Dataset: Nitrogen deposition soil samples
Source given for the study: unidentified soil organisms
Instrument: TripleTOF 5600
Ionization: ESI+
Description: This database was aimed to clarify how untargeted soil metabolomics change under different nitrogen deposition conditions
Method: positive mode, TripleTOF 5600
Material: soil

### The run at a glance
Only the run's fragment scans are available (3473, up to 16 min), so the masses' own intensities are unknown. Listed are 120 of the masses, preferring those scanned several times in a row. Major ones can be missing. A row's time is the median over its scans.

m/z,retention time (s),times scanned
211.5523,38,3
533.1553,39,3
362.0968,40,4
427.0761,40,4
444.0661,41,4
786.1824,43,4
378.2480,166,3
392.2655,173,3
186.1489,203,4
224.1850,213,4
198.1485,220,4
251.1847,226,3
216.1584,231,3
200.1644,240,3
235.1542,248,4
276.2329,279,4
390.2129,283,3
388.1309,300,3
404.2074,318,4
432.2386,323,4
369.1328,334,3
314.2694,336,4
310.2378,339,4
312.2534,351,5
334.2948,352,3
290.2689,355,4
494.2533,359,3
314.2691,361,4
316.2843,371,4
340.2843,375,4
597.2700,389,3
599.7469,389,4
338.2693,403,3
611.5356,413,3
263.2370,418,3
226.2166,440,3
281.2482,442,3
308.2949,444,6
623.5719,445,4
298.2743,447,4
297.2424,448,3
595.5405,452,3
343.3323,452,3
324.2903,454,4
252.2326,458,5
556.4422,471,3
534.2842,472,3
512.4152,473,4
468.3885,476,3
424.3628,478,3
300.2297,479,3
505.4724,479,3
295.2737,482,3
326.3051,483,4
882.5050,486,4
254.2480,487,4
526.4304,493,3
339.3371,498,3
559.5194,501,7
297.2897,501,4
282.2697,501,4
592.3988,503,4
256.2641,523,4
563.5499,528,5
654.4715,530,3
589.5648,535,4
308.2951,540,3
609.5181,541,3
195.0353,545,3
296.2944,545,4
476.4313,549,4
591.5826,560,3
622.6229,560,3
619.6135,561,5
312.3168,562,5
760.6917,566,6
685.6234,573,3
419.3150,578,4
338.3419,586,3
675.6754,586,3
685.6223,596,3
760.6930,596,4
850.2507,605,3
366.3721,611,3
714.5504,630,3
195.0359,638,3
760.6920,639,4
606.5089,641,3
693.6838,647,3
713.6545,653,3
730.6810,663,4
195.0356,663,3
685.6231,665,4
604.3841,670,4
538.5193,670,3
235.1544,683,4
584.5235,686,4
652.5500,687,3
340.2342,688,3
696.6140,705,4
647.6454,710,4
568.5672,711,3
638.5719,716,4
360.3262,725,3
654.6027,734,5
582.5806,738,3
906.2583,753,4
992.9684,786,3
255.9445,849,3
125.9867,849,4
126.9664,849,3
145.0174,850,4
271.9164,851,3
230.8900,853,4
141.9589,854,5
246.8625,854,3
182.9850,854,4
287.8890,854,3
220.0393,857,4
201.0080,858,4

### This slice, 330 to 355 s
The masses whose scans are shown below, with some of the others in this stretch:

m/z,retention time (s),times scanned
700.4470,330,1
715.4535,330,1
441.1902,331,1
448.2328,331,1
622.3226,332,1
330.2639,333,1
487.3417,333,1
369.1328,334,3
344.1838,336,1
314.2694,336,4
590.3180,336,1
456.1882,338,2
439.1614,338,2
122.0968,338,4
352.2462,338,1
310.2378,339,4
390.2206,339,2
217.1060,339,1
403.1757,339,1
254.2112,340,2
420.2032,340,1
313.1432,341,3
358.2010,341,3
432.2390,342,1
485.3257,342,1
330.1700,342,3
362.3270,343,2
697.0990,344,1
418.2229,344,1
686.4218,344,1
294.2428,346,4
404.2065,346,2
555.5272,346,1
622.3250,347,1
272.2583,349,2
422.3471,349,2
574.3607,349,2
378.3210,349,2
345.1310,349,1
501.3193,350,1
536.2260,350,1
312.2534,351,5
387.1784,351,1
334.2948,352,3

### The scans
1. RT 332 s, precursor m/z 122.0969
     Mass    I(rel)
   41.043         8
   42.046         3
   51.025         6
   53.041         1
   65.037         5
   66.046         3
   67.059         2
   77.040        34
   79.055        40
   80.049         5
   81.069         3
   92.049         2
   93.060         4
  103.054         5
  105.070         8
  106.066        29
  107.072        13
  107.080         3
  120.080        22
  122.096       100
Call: Ion formula C8H12N+; adduct and structure open.
Assigned peaks: 77.040 = C6H5+; 79.055 = C6H7+; 80.049 = C5H6N+; 92.049 = C6H6N+; 105.070 = C8H9+; 106.066 = C7H8N+; 107.072 = C7H9N+•; 122.096 = C8H12N+ (precursor)

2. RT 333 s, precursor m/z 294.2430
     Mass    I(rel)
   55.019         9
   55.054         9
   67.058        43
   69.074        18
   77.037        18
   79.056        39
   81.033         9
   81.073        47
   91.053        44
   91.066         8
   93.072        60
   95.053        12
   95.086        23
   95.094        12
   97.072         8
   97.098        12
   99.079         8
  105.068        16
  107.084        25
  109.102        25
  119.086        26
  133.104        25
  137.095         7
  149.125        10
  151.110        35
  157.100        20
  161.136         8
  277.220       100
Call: Ion formula C18H32NO2+; adduct and structure open. A better scan would help confirm this.

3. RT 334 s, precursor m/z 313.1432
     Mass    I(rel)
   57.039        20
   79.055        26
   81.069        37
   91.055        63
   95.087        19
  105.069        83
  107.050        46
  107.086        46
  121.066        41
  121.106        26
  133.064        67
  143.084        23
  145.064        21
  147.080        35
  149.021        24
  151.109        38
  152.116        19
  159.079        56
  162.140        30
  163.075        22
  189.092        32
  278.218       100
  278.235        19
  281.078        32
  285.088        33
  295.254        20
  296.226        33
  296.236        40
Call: Likely formula C19H20O4 ([M+H]+, ion C19H21O4+).

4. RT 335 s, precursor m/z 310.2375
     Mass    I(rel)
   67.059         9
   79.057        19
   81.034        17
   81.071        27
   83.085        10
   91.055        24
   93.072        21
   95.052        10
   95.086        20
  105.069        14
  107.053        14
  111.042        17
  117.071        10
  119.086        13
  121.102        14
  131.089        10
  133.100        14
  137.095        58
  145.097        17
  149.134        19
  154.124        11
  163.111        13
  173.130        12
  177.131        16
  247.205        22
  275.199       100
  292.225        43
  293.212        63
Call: Ion formula C18H32NO3+; adduct and structure open.
Assigned peaks: 81.034 = C5H5O+; 83.085 = C6H11+; 91.055 = C7H7+; 95.086 = C7H11+; 105.069 = C8H9+; 117.071 = C9H9+; 119.086 = C9H11+; 121.102 = C9H13+; 133.100 = C10H13+; 137.095 = C9H13O+; 154.124 = C9H16NO+; 163.111 = C11H15O+; 247.205 = C17H27O+; 275.199 = C18H27O2+; 292.225 = C18H30NO2+; 293.212 = C18H29O3+

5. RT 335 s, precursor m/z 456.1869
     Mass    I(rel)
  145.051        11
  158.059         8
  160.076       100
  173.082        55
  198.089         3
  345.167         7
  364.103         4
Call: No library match. No confident formula.

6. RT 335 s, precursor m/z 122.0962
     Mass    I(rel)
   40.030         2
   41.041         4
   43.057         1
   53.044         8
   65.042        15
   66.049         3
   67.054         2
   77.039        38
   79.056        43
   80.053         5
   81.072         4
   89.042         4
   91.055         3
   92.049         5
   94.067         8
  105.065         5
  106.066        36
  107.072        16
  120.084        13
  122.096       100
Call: Ion formula C8H12N+; adduct and structure open. A better scan would help confirm this.

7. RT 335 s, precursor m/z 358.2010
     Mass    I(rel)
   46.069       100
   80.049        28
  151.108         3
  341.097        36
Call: Best ion formula, uncertain: C21H28NO4+. Much of the strong signal is not assigned to this ion.

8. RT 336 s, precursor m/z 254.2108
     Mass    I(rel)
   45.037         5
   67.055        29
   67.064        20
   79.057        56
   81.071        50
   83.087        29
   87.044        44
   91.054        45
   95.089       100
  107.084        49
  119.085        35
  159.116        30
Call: Ion formula C15H28NO2+; adduct and structure open.
Assigned peaks: 67.055 = C5H7+; 81.071 = C6H9+; 87.044 = C4H7O2+; 91.054 = C7H7+; 107.084 = C8H11+; 119.085 = C9H11+; 159.116 = C12H15+

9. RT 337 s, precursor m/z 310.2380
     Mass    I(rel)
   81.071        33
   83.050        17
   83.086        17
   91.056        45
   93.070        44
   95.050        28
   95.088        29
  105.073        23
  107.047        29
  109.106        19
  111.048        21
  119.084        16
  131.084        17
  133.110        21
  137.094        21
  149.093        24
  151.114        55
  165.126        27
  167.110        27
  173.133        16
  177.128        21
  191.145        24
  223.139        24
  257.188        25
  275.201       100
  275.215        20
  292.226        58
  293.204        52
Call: Ion formula C18H32NO3+; adduct and structure open. Much of the strong signal is not assigned to this ion.

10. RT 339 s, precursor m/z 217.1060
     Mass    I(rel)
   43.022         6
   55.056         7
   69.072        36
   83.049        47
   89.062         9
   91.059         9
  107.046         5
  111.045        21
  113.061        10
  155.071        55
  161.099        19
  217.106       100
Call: [M+H]+ of C10H16O5; best candidate, uncertain: Lactone G (AA-DEG), O=C1CCCCC(=O)OCCOCCO1.
Assigned peaks: 83.049 = C5H7O+; 111.045 = C6H7O2+; 113.061 = C6H9O2+; 155.071 = C8H11O3+; 217.106 = C10H17O5+ (precursor)
Candidates for C10H16O5 [M+H]+, with the chance of each: Lactone G (AA-DEG), O=C1CCCCC(=O)OCCOCCO1 (57%); something else (43%)

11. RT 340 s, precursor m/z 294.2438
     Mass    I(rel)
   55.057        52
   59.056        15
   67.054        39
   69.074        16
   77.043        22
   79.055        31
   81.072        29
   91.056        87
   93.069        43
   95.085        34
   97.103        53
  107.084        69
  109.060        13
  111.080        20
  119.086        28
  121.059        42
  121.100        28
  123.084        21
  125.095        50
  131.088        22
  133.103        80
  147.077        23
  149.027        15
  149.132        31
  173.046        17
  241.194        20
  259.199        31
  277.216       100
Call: Best ion formula, uncertain: C18H32NO2+. Much of the strong signal is not assigned to this ion.

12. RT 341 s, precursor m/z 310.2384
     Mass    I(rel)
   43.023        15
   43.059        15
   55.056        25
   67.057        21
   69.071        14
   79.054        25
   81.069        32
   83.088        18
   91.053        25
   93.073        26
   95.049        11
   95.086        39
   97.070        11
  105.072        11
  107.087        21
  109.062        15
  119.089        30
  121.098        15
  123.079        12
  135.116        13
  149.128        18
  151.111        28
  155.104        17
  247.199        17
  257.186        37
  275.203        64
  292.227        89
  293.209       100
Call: Ion formula C18H32NO3+; adduct and structure open. A better scan would help confirm this.

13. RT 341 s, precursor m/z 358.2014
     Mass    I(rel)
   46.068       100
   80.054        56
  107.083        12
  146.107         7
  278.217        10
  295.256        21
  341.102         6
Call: Best ion formula, uncertain: C21H28NO4+. A better scan would help confirm this. Much of the strong signal is not assigned to this ion.

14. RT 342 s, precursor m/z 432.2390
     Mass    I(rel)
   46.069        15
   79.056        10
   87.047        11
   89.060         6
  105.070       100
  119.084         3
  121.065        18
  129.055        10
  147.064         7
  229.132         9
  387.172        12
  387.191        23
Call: Best ion formula, uncertain: C24H34NO6+.
Assigned peaks: 105.070 = C8H9+; 121.065 = C8H9O+; 129.055 = C6H9O3+; 147.064 = C6H11O4+
Candidates for C24H30O6 [M+NH4]+, with the chance of each: Cc1ccc(C2OC3COC(c4ccc(C(C)C)cc4)OC3C(C(O)CO)O2)cc1 (in silico) (11%); something else (89%)

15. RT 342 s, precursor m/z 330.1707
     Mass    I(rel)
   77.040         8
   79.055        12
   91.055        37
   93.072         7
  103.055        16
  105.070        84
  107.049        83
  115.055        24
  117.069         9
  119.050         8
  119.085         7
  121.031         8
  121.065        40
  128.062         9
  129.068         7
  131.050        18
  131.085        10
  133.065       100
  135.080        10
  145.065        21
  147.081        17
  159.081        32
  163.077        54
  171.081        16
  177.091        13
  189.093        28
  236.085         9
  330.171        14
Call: Level 3: C19H20O4 | [M+NH4]+ | 2,2`-{Methylenebis[(4,1-phenylene)oxymethylene]}bis(oxirane) or isomer | C1OC1COc1ccc(Cc2ccc(OCC3CO3)cc2)cc1.
Assigned peaks: 79.055 = C6H7+; 91.055 = C7H7+; 103.055 = C8H7+; 107.049 = C7H7O+; 115.055 = C9H7+; 117.069 = C9H9+; 119.085 = C9H11+; 121.065 = C8H9O+; 133.065 = C9H9O+; 145.065 = C10H9O+; 147.081 = C10H11O+; 159.081 = C11H11O+; 171.081 = C12H11O+; 330.171 = C19H24NO4+ (precursor)

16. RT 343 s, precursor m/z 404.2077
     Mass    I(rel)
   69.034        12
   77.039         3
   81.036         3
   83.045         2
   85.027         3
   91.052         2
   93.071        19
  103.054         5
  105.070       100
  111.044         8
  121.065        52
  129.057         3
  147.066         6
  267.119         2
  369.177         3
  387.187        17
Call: Likely formula C22H26O6 ([M+NH4]+, ion C22H30NO6+).
Assigned peaks: 69.034 = C4H5O+; 93.071 = C7H9+; 103.054 = C8H7+; 105.070 = C8H9+; 111.044 = C6H7O2+; 121.065 = C8H9O+; 147.066 = C6H11O4+
Candidates for C22H26O6 [M+NH4]+, with the chance of each: Cc1ccc(C2OC3COC(c4ccc(C)cc4)OC3C(C(O)CO)O2)cc1 (47%); Cc1ccc(C2OCC(C(O)C(O)C3COC(c4ccc(C)cc4)O3)O2)cc1 (9%); Cc1ccccc1C1OC2COC(c3ccccc3C)OC2C(C(O)CO)O1 (4%); Cc1ccc(C2OCC(C3OC(c4ccc(C)cc4)OC3C(O)CO)O2)cc1 (3%); something else (37%)

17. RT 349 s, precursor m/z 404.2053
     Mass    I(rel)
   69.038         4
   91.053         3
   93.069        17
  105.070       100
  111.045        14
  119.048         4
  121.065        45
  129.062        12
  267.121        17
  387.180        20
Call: Likely formula C22H26O6 ([M+NH4]+, ion C22H30NO6+).
Assigned peaks: 93.069 = C7H9+; 105.070 = C8H9+; 121.065 = C8H9O+; 267.121 = C14H19O5+; 387.180 = C22H27O6+
Candidates for C22H26O6 [M+NH4]+, with the chance of each: Cc1ccc(C2OC3COC(c4ccc(C)cc4)OC3C(C(O)CO)O2)cc1 (28%); Cc1cccc(C2OC3COC(c4cccc(C)c4)OC3C(C(O)CO)O2)c1 (6%); Cc1ccccc1C1OC2COC(c3ccccc3C)OC2C(C(O)CO)O1 (5%); Cc1ccc(C2OCC(C3OC(c4ccc(C)cc4)OC3C(O)CO)O2)cc1 (4%); something else (57%)

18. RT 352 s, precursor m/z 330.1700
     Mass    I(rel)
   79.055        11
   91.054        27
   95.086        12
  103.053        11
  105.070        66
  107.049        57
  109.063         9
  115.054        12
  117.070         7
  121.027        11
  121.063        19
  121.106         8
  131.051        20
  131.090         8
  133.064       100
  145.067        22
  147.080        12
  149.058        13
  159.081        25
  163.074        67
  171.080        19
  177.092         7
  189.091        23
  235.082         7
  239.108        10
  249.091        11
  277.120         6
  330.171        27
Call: Tentative: 2,2`-{Methylenebis[(4,1-phenylene)oxymethylene]}bis(oxirane) (C19H20O4, [M+NH4]+), c1cc(OCC2CO2)ccc1Cc1ccc(OCC2CO2)cc1, or a close isomer.
Assigned peaks: 79.055 = C6H7+; 91.054 = C7H7+; 107.049 = C7H7O+; 115.054 = C9H7+; 117.070 = C9H9+; 133.064 = C9H9O+; 147.080 = C10H11O+; 159.081 = C11H11O+; 163.074 = C10H11O2+; 171.080 = C12H11O+; 189.091 = C12H13O2+; 239.108 = C16H15O2+; 249.091 = C17H13O2+; 330.171 = C19H24NO4+ (precursor)

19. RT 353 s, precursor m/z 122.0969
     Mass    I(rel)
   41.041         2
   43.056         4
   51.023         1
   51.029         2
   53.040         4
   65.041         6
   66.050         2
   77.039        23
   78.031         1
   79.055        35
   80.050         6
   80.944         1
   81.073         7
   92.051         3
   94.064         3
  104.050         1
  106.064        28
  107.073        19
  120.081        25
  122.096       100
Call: Ion formula C8H12N+; adduct and structure open. Likely class: Pyridines and derivatives.
Assigned peaks: 53.040 = C4H5+; 77.039 = C6H5+; 79.055 = C6H7+; 80.050 = C5H6N+; 106.064 = C7H8N+; 107.073 = C7H9N+•; 122.096 = C8H12N+ (precursor)

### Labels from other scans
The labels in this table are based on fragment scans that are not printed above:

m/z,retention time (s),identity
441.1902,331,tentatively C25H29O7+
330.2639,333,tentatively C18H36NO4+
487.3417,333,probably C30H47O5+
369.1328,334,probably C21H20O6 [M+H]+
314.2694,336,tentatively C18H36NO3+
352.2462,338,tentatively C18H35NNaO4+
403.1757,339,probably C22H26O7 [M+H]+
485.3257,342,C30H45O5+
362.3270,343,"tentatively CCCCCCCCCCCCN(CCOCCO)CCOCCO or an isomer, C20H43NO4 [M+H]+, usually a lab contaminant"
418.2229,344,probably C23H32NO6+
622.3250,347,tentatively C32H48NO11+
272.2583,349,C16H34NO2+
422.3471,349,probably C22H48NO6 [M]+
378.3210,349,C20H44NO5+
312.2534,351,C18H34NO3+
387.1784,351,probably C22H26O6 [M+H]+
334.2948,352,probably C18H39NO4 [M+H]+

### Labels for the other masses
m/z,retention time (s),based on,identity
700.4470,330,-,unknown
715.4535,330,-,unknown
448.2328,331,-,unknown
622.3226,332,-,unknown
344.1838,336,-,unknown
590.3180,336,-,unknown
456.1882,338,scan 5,unknown
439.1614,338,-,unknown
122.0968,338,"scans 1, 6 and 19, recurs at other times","C8H12N+ (perhaps background, or a peak's tail)"
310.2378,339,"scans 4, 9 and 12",C18H32NO3+
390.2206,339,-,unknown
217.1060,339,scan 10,"tentatively Lactone G (AA-DEG), C10H16O5 [M+H]+, usually a lab contaminant"
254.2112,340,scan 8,C15H28NO2+
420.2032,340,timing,probably [M+NH4]+ of the molecule that gives 403.1757 (C22H26O7)
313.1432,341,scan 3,probably C19H20O4 [M+H]+
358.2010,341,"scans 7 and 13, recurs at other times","tentatively C21H28NO4+ (the spectrum may be mixed) (perhaps background, or a peak's tail)"
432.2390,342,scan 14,tentatively C24H34NO6+
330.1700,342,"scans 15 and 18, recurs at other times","tentatively 2,2`-{Methylenebis[(4,1-phenylene)oxymethylene]}bis(oxirane) or an isomer, C19H20O4 [M+NH4]+, usually a lab contaminant (perhaps background, or a peak's tail)"
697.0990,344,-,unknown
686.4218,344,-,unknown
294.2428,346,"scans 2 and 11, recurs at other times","probably C18H32NO2+ (perhaps background, or a peak's tail)"
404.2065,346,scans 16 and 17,probably C22H26O6 [M+NH4]+
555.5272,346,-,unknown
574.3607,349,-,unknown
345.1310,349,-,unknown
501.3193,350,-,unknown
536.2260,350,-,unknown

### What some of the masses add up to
- At 339 s, 2 masses probably come from one molecule, C22H26O7: 403.1757 [M+H]+ and 420.2032 [M+NH4]+.